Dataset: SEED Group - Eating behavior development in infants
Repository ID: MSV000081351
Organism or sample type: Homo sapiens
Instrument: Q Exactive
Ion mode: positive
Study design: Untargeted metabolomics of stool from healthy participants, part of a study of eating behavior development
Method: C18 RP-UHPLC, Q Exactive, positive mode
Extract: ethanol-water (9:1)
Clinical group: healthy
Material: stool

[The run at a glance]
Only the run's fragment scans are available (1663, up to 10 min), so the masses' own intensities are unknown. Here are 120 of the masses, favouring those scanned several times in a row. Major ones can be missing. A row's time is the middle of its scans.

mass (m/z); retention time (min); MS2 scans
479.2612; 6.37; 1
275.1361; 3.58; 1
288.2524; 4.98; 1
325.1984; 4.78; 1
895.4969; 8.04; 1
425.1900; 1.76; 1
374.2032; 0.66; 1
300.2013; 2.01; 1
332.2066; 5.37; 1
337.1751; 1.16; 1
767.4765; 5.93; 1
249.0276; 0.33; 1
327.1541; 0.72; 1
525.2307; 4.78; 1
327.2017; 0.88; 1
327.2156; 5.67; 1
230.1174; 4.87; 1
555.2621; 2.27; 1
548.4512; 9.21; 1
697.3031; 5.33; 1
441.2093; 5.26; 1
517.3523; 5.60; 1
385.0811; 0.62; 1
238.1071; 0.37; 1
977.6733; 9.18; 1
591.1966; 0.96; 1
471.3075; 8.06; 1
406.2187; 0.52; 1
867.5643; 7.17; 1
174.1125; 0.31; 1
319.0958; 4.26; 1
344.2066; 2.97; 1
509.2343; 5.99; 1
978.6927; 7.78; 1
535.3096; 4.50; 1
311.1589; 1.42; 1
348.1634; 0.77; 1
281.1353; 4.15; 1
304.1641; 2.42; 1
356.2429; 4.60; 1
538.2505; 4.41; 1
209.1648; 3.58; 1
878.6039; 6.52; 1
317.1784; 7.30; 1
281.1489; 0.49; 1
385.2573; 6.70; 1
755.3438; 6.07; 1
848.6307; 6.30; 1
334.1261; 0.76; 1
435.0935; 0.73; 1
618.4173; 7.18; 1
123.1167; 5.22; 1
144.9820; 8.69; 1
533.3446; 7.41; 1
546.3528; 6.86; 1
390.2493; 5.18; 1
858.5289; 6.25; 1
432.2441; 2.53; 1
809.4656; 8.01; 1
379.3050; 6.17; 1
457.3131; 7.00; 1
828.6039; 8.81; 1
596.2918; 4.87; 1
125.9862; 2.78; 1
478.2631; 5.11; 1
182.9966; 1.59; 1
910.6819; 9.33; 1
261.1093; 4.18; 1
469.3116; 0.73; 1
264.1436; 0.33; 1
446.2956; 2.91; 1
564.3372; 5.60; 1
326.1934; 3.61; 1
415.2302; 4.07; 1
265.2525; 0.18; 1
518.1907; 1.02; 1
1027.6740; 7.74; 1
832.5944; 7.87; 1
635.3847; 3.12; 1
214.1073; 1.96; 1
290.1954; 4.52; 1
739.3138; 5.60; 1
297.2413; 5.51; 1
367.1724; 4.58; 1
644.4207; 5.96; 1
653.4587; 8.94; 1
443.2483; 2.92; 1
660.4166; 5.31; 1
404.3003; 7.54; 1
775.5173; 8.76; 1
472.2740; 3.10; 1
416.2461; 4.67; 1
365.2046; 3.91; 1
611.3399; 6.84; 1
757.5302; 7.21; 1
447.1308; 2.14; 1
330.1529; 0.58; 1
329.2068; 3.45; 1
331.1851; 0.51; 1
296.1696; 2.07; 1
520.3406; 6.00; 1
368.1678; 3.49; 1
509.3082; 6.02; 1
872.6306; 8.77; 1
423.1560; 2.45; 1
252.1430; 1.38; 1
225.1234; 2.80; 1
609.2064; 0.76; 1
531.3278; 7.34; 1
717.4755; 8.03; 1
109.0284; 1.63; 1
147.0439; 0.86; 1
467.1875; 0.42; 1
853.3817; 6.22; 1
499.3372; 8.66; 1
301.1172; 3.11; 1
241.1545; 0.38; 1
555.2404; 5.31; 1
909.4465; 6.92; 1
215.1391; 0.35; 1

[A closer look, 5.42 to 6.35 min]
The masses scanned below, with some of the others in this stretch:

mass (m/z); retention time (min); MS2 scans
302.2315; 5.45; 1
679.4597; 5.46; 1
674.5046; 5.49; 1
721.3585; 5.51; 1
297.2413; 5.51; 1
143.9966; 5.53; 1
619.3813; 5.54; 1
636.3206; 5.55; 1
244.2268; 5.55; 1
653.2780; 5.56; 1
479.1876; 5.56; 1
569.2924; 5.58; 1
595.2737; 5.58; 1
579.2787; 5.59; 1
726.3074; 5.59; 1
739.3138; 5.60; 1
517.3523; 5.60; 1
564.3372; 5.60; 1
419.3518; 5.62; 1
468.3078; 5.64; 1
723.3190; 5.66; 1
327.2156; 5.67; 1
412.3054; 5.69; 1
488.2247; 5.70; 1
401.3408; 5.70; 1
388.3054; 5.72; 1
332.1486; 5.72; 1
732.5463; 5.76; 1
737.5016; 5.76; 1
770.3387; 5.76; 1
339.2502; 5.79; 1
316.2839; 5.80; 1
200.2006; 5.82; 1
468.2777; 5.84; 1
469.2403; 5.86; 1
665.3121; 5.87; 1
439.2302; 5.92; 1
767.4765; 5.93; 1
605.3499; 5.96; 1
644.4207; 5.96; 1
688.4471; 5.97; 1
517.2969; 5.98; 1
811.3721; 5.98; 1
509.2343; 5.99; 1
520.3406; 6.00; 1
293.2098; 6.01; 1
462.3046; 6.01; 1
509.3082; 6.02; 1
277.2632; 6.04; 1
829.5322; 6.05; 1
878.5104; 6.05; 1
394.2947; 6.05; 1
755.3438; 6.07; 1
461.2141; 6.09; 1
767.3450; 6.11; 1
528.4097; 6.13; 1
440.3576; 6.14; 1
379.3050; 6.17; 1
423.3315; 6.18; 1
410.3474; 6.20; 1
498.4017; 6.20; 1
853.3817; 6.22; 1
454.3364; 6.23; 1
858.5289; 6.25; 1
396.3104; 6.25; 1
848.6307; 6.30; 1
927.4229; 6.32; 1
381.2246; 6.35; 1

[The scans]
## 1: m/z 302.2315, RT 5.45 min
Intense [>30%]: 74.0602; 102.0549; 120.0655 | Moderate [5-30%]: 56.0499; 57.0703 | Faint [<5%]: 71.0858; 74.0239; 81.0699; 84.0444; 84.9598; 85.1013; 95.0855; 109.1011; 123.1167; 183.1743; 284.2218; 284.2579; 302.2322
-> Ion C16H32NO4+, likely [M+H]+ of C16H31NO4; structure open. Likely class: Carboxylic acids and derivatives.
Annotated peaks:
  56.0499 C3H6N+
  57.0703 C4H9+
  74.0602 C3H8NO+
  95.0855 C7H11+
  102.0549 C4H8NO2+
  120.0655 C4H10NO3+
  123.1167 C9H15+
  302.2322 C16H32NO4+ precursor
Ranked candidates for C16H31NO4 [M+H]+:
  Thr-C12:0, CCCCCCCCCCCC(=O)NC(C(=O)O)C(C)O 21%
  other 79%

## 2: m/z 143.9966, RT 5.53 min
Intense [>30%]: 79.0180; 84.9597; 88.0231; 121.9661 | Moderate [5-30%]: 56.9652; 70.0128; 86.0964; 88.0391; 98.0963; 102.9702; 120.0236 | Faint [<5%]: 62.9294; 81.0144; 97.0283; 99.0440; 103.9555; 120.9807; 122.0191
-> Low-mass fragments fit 79.0180 C5H3O+.

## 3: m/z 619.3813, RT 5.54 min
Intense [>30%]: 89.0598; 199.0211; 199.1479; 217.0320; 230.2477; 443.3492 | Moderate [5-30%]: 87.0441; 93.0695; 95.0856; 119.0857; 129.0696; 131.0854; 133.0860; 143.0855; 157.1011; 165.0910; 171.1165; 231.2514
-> Ion C33H56NaO9+, likely [M+Na]+ of C33H56O9; structure open.
Annotated peaks:
  87.0441 C4H7O2+
  93.0695 C7H9+
  95.0856 C7H11+
  119.0857 C9H11+
  129.0696 C10H9+
  131.0854 C10H11+
  143.0855 C11H11+
  157.1011 C12H13+
  165.0910 C10H13O2+
  171.1165 C13H15+
  199.0211 C6H8NaO6+
  199.1479 C15H19+
  217.0320 C6H10NaO7+
  443.3492 C27H48NaO3+

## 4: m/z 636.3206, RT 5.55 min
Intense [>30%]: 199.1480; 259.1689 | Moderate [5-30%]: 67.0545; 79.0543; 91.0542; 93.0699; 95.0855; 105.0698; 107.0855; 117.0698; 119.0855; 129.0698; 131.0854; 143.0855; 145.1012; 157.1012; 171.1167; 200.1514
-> Formula candidates: C29H50NO14+, score 0.52. Top candidate: [M+NH4]+ of C29H46O14. Under C29H50NO14+: fragments: 259.1689 C17H23O2+, 199.1480 C15H19+, 171.1167 C13H15+, 157.1012 C12H13+, 145.1012 C11H13+, 143.0855 C11H11+, 131.0854 C10H11+, 129.0698 C10H9+, 119.0855 C9H11+, 117.0698 C9H9+, 107.0855 C8H11+, 105.0698 C8H9+, 95.0855 C7H11+, 93.0699 C7H9+, 91.0542 C7H7+, 79.0543 C6H7+, 67.0545 C5H7+.

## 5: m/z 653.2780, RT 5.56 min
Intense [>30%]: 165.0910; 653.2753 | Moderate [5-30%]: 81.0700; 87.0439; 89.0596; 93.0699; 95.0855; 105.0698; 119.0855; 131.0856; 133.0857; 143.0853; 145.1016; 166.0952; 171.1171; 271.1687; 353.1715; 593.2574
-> Mass differences fit C2H4O2 to 593.2574. Low-mass fragments fit 171.1171 C13H15+, 145.1016 C11H13+, 143.0853 C11H11+, 131.0856 C10H11+, 119.0855 C9H11+, 105.0698 C8H9+, 95.0855 C7H11+, 93.0699 C7H9+, 89.0596 C4H9O2+, 87.0439 C4H7O2+, 81.0700 C6H9+. Commonly read as 89.0596 (polyethylene glycol unit), though other structures fit.

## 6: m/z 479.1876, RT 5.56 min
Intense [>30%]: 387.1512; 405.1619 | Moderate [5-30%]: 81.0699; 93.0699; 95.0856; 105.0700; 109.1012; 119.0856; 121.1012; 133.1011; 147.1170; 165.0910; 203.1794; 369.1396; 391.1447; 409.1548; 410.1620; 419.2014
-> Low-mass fragments fit 147.1170 C11H15+, 121.1012 C9H13+, 119.0856 C9H11+, 109.1012 C8H13+, 105.0700 C8H9+, 95.0856 C7H11+, 93.0699 C7H9+, 81.0699 C6H9+.

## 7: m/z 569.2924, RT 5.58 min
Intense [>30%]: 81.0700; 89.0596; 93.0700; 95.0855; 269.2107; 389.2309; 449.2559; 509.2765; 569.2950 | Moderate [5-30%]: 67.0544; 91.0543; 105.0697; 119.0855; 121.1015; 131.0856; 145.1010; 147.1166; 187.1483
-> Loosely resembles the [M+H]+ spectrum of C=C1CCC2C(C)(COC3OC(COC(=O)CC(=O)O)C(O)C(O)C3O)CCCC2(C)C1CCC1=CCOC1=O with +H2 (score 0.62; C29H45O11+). Formula candidates: C27H46NaO11+, score 0.14; C29H45O11+, score 0.13. Mass differences fit C6H12O6 to 389.2309. Low-mass fragments fit 147.1166 C11H15+, 145.1010 C11H13+, 131.0856 C10H11+, 121.1015 C9H13+, 119.0855 C9H11+, 105.0697 C8H9+, 95.0855 C7H11+, 93.0700 C7H9+, 91.0543 C7H7+, 89.0596 C4H9O2+, 81.0700 C6H9+, 67.0544 C5H7+. Commonly read as 91.0543 (benzyl or tropylium), 89.0596 (polyethylene glycol unit), though other structures fit.

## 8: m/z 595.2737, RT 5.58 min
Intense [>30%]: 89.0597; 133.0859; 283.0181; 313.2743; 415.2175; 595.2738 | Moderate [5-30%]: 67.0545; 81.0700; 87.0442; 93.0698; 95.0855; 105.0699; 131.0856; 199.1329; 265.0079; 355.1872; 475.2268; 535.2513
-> Best ion formula, uncertain: C28H44NaO12+. Another ion of the same compound would help confirm this.
Annotated peaks:
  67.0545 C5H7+
  81.0700 C6H9+
  87.0442 C4H7O2+
  89.0597 C4H9O2+
  93.0698 C7H9+
  95.0855 C7H11+
  105.0699 C8H9+
  131.0856 C10H11+
  199.1329 C11H19O3+
  313.2743 C19H37O3+
  355.1872 C20H28NaO4+
  415.2175 C17H35O11+
  535.2513 C26H40NaO10+
  595.2738 C28H44NaO12+ precursor

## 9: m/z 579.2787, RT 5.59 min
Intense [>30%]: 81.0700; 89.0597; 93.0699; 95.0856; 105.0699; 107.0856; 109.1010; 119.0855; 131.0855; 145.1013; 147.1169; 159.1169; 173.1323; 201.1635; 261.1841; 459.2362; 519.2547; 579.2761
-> Best ion formula, uncertain: C28H44NaO11+.
Annotated peaks:
  81.0700 C6H9+
  89.0597 C4H9O2+
  93.0699 C7H9+
  95.0856 C7H11+
  105.0699 C8H9+
  107.0856 C8H11+
  109.1010 C8H13+
  119.0855 C9H11+
  131.0855 C10H11+
  145.1013 C11H13+
  147.1169 C11H15+
  159.1169 C12H15+
  173.1323 C13H17+
  201.1635 C15H21+
  261.1841 C17H25O2+
  519.2547 C26H40NaO9+
  579.2761 C28H44NaO11+ precursor

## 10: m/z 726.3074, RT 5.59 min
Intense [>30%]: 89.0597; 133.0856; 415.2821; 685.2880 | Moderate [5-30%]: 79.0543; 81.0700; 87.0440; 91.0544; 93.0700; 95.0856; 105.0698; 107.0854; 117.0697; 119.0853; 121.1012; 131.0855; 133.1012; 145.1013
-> Low-mass fragments fit 145.1013 C11H13+, 131.0855 C10H11+, 121.1012 C9H13+, 119.0853 C9H11+, 117.0697 C9H9+, 107.0854 C8H11+, 105.0698 C8H9+, 95.0856 C7H11+, 93.0700 C7H9+, 91.0544 C7H7+, 89.0597 C4H9O2+, 87.0440 C4H7O2+, 81.0700 C6H9+, 79.0543 C6H7+. Commonly read as 91.0544 (benzyl or tropylium), 89.0597 (polyethylene glycol unit), though other structures fit.

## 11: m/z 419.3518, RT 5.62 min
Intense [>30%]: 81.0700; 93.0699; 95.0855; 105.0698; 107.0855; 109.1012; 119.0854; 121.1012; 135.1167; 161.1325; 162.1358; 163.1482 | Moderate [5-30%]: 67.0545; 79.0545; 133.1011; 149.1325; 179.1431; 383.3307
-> The ion is C27H47O3+.
Annotated peaks:
  67.0545 C5H7+
  79.0545 C6H7+
  81.0700 C6H9+
  93.0699 C7H9+
  95.0855 C7H11+
  105.0698 C8H9+
  107.0855 C8H11+
  109.1012 C8H13+
  119.0854 C9H11+
  121.1012 C9H13+
  135.1167 C10H15+
  149.1325 C11H17+
  161.1325 C12H17+
  163.1482 C12H19+
  179.1431 C12H19O+
  383.3307 C27H43O+

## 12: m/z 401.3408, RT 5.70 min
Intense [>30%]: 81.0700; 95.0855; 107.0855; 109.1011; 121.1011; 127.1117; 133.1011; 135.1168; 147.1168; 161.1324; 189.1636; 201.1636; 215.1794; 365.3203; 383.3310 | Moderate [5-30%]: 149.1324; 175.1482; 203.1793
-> Ion C27H45O2+, likely [M+H]+ of C27H44O2; structure open.
Annotated peaks:
  81.0700 C6H9+
  95.0855 C7H11+
  107.0855 C8H11+
  109.1011 C8H13+
  121.1011 C9H13+
  127.1117 C8H15O+
  135.1168 C10H15+
  147.1168 C11H15+
  149.1324 C11H17+
  161.1324 C12H17+
  175.1482 C13H19+
  189.1636 C14H21+
  201.1636 C15H21+
  203.1793 C15H23+
  215.1794 C16H23+
  365.3203 C27H41+
  383.3310 C27H43O+
Ranked candidates for C27H44O2 [M+H]+:
  CC(C)C(=O)CCC(C)C1CCC2C3=CCC4CC(O)CCC4(C)C3CCC21C 14%
  CC(C)C(=O)CCC(C)C1CCC2C3C(O)CC4=CCCCC4(C)C3CCC12C 5%
  CCCC(=O)CCC(C)C1CCC2C3CC=C4CC(O)CCC4(C)C3CCC12C 3%
  other 78%

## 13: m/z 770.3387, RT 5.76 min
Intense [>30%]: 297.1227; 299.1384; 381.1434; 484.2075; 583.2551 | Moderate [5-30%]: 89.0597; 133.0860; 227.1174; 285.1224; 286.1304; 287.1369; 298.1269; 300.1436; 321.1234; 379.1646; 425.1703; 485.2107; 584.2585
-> Best ion formula, uncertain: C41H48N5O10+.
Annotated peaks:
  227.1174 C14H15N2O+
  285.1224 C16H17N2O3+
  286.1304 C14H16N5O2+
  297.1227 C17H17N2O3+
  299.1384 C17H19N2O3+
  321.1234 C19H17N2O3+
  379.1646 C22H23N2O4+
  381.1434 C21H21N2O5+
  425.1703 C23H25N2O6+
  484.2075 C25H30N3O7+

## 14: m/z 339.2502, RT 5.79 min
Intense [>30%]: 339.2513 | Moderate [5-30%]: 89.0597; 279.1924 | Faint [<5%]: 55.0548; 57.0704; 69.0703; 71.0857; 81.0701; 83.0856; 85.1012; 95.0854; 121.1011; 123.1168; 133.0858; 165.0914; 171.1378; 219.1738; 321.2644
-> Ion C18H36NaO4+, likely [M+Na]+ of C18H36O4; structure open.
Annotated peaks:
  55.0548 C4H7+
  57.0704 C4H9+
  69.0703 C5H9+
  71.0857 C5H11+
  81.0701 C6H9+
  83.0856 C6H11+
  85.1012 C6H13+
  95.0854 C7H11+
  121.1011 C9H13+
  123.1168 C9H15+
  171.1378 C10H19O2+
  219.1738 C15H23O+
  279.1924 C15H28NaO3+
  339.2513 C18H36NaO4+ precursor

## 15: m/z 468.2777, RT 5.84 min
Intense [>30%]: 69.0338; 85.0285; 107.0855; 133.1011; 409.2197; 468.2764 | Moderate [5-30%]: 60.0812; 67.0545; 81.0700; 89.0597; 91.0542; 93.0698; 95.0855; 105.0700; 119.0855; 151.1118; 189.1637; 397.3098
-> Formula candidates: C25H42NO5S+, score 0.74; C21H42NO10+, score 0.10. Under C25H42NO5S+: assigned product ions: 189.1637 C14H21+, 151.1118 C10H15O+, 119.0855 C9H11+, 107.0855 C8H11+, 105.0700 C8H9+, 95.0855 C7H11+, 93.0698 C7H9+, 91.0542 C7H7+, 85.0285 C4H5O2+, 81.0700 C6H9+, 69.0338 C4H5O+, 67.0545 C5H7+, 60.0812 C3H10N+.

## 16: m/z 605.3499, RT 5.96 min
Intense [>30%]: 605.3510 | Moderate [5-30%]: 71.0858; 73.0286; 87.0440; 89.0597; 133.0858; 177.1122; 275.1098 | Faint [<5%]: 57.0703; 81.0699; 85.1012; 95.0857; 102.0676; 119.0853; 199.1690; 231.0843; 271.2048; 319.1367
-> Ion C28H54NaO12+, likely [M+Na]+ of C28H54O12; structure open.
Annotated peaks:
  57.0703 C4H9+
  71.0858 C5H11+
  73.0286 C3H5O2+
  81.0699 C6H9+
  85.1012 C6H13+
  87.0440 C4H7O2+
  89.0597 C4H9O2+
  95.0857 C7H11+
  119.0853 C9H11+
  177.1122 C8H17O4+
  199.1690 C12H23O2+
  231.0843 C8H16NaO6+
  271.2048 C19H27O+
  275.1098 C10H20NaO7+
  319.1367 C12H24NaO8+
  605.3510 C28H54NaO12+ precursor
Ranked candidates for C28H54O12 [M+Na]+:
  CCCCCCCCCC(=O)OCCOCCOCCOCCOCCOCCOCCOCCOCC(=O)O 43%
  other 57%

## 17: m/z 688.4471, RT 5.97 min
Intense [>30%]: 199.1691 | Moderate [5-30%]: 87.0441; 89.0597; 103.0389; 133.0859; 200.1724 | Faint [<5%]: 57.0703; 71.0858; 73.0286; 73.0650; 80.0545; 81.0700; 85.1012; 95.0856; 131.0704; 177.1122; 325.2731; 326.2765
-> Ion C32H66NO14+, likely [M+NH4]+ of C32H62O14; structure open. Likely class: Carboxylic acids and derivatives.
Annotated peaks:
  73.0286 C3H5O2+
  87.0441 C4H7O2+
  89.0597 C4H9O2+
  103.0389 C4H7O3+
  177.1122 C8H17O4+
  199.1691 C12H23O2+
Ranked candidates for C32H62O14 [M+NH4]+:
  CCCCCCCCCC(=O)OCCOCCOCCOCCOCCOCCOCCOCCOCCOCCOCC(=O)O 50%
  CCCCCCCCCC(=O)OCCOC(=O)COCCOCCOCCOCCOCCOCCOCCOCCOCCO (in silico) 5%
  other 45%

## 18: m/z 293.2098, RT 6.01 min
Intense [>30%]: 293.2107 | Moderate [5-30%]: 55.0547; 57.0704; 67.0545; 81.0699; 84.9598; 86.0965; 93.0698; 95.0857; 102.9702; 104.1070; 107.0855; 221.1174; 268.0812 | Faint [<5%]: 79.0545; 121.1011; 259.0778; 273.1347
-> Low-mass fragments fit 121.1011 C9H13+, 107.0855 C8H11+, 104.1070 C5H14NO+, 95.0857 C7H11+, 93.0698 C7H9+, 86.0965 C5H12N+, 81.0699 C6H9+, 79.0545 C6H7+, 67.0545 C5H7+, 57.0704 C4H9+, 55.0547 C4H7+. Commonly read as 104.1070 (choline), though other structures fit.

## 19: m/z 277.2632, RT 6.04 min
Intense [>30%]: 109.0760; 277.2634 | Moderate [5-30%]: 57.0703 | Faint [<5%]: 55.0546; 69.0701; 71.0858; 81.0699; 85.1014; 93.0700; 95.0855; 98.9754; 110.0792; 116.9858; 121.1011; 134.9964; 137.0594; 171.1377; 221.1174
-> Ion C18H33N2+, likely [M+H]+ of C18H32N2; structure open.
Annotated peaks:
  57.0703 C4H9+
  71.0858 C5H11+
  81.0699 C6H9+
  85.1014 C6H13+
  93.0700 C7H9+
  95.0855 C7H11+
  109.0760 C6H9N2+
  277.2634 C18H33N2+ precursor

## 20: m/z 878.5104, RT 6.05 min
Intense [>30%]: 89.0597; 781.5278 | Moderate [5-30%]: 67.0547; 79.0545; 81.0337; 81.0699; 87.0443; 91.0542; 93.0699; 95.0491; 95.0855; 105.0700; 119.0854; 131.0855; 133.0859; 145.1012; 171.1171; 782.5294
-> Low-mass fragments fit 171.1171 C13H15+, 145.1012 C11H13+, 131.0855 C10H11+, 119.0854 C9H11+, 105.0700 C8H9+, 95.0855 C7H11+, 95.0491 C6H7O+, 93.0699 C7H9+, 91.0542 C7H7+, 89.0597 C4H9O2+, 87.0443 C4H7O2+, 81.0699 C6H9+, 81.0337 C5H5O+, 79.0545 C6H7+, 67.0547 C5H7+. Commonly read as 89.0597 (polyethylene glycol unit), though other structures fit.

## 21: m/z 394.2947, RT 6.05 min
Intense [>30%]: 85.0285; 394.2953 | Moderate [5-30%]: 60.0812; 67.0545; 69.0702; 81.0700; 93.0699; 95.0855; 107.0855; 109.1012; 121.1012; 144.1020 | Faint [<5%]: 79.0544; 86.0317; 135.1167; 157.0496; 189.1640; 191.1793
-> Level 3: CAR 16:3 | C23H39NO4 | [M+H]+.
Annotated peaks:
  60.0812 C3H10N+
  67.0545 C5H7+
  69.0702 C5H9+
  79.0544 C6H7+
  81.0700 C6H9+
  85.0285 C4H5O2+
  93.0699 C7H9+
  95.0855 C7H11+
  107.0855 C8H11+
  109.1012 C8H13+
  121.1012 C9H13+
  135.1167 C10H15+
  144.1020 C7H14NO2+
  157.0496 C7H9O4+
  191.1793 C14H23+
  394.2953 C23H40NO4+ precursor

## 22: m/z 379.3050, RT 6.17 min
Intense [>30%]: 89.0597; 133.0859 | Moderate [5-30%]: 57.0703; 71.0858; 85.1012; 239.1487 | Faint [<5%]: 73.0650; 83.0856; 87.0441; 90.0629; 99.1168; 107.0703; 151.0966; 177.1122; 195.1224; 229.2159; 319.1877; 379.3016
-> The ion is C20H43O6+. Likely class: Organooxygen compounds.
Annotated peaks:
  57.0703 C4H9+
  71.0858 C5H11+
  85.1012 C6H13+
  89.0597 C4H9O2+
  177.1122 C8H17O4+
  239.1487 C10H23O6+
  379.3016 C20H43O6+ precursor

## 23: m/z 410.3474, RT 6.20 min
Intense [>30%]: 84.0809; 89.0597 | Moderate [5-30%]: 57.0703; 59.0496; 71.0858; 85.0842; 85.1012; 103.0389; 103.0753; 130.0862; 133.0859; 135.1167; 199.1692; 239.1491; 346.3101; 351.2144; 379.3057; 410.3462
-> Mass differences fit CH5N to 379.3057. Low-mass fragments fit 135.1167 C10H15+, 130.0862 C6H12NO2+, 103.0753 C5H11O2+, 103.0389 C4H7O3+, 89.0597 C4H9O2+, 85.1012 C6H13+, 84.0809 C5H10N+, 71.0858 C5H11+, 59.0496 C3H7O+, 57.0703 C4H9+. Commonly read as 89.0597 (polyethylene glycol unit), 84.0809 (lysine or pipecolate immonium), though other structures fit.

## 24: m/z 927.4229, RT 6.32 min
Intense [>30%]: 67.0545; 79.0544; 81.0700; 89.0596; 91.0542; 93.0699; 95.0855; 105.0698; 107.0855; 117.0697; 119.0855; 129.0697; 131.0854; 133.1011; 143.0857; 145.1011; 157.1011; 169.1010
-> Low-mass fragments fit 169.1010 C13H13+, 157.1011 C12H13+, 145.1011 C11H13+, 143.0857 C11H11+, 131.0854 C10H11+, 129.0697 C10H9+, 119.0855 C9H11+, 117.0697 C9H9+, 107.0855 C8H11+, 105.0698 C8H9+, 95.0855 C7H11+, 93.0699 C7H9+, 91.0542 C7H7+, 89.0596 C4H9O2+, 81.0700 C6H9+, 79.0544 C6H7+, 67.0545 C5H7+. Commonly read as 91.0542 (benzyl or tropylium), 89.0596 (polyethylene glycol unit), though other structures fit.

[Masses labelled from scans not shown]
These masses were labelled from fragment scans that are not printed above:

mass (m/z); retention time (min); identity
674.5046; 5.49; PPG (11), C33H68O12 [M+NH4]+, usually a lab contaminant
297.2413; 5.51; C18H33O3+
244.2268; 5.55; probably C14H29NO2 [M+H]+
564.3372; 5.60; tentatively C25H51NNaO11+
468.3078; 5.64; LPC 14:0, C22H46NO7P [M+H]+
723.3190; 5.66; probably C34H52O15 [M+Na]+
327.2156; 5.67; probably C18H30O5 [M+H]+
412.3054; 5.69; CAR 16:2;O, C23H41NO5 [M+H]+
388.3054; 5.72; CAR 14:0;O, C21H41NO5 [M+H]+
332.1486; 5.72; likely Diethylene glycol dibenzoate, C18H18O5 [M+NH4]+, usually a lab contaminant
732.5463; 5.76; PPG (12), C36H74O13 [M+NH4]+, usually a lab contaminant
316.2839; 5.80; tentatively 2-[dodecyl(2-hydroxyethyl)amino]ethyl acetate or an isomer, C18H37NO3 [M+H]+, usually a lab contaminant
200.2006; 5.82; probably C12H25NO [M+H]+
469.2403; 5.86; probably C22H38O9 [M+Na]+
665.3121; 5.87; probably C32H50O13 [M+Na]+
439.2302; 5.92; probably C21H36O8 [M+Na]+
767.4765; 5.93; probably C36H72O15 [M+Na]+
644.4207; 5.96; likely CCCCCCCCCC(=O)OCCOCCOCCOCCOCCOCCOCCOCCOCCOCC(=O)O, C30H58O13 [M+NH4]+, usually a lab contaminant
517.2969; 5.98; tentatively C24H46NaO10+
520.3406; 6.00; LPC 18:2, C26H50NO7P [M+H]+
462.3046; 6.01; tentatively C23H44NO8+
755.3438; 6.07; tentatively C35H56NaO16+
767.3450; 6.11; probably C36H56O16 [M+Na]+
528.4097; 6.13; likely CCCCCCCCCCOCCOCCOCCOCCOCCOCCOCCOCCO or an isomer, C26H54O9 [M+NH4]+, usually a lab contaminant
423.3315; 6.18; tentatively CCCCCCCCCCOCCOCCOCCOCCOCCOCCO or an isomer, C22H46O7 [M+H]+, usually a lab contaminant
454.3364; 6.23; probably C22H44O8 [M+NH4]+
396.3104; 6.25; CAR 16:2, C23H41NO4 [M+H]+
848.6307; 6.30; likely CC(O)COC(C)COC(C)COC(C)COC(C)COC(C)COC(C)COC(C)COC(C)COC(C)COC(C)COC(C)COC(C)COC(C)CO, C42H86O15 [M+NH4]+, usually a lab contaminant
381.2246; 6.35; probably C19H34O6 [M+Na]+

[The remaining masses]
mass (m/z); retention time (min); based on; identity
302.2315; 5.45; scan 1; probably C16H31NO4 [M+H]+
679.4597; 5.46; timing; probably [M+Na]+ of the molecule that gives 674.5046 (PPG (11)), usually a lab contaminant
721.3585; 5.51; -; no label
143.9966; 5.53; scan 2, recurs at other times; no label (perhaps background, or a peak's tail)
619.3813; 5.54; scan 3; probably C33H56O9 [M+Na]+
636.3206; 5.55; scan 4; no label
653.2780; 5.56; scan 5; no label
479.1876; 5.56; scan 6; no label
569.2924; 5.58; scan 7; no label
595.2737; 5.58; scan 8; tentatively C28H44NaO12+
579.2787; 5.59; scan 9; tentatively C28H44NaO11+
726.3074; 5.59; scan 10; no label
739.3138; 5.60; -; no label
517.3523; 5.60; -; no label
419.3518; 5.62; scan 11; C27H47O3+
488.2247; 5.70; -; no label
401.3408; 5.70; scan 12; probably C27H44O2 [M+H]+
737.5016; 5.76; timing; probably [M+Na]+ of the molecule that gives 732.5463 (PPG (12)), usually a lab contaminant
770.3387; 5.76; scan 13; tentatively C41H48N5O10+
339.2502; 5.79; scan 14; probably C18H36O4 [M+Na]+
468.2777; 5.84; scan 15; no label
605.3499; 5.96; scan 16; probably C28H54O12 [M+Na]+
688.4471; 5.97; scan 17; probably C32H62O14 [M+NH4]+
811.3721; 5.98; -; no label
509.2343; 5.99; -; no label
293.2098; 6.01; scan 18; no label
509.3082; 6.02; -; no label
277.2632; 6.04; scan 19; probably C18H32N2 [M+H]+
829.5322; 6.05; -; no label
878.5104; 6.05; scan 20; no label
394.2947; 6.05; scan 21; CAR 16:3, C23H39NO4 [M+H]+
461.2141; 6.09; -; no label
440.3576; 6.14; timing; probably [M+NH4]+ of the molecule that gives 423.3315 (tentatively CCCCCCCCCCOCCOCCOCCOCCOCCOCCO or an isomer), usually a lab contaminant
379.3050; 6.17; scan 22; C20H43O6+, in a PEG-type series, so probably a contaminant
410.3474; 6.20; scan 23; no label
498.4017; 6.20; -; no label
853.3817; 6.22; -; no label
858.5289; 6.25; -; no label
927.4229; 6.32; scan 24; no label

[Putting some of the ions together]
- At 5.49 min, 2 masses probably come from one molecule, PPG (11) (C33H68O12), usually a lab contaminant: 674.5046 [M+NH4]+ and 679.4597 [M+Na]+.
- At 5.76 min, 2 masses probably come from one molecule, PPG (12) (C36H74O13), usually a lab contaminant: 732.5463 [M+NH4]+ and 737.5016 [M+Na]+.
- At 6.18 min, 2 masses probably come from one molecule, tentatively CCCCCCCCCCOCCOCCOCCOCCOCCOCCO or an isomer (C22H46O7), usually a lab contaminant: 423.3315 [M+H]+ and 440.3576 [M+NH4]+.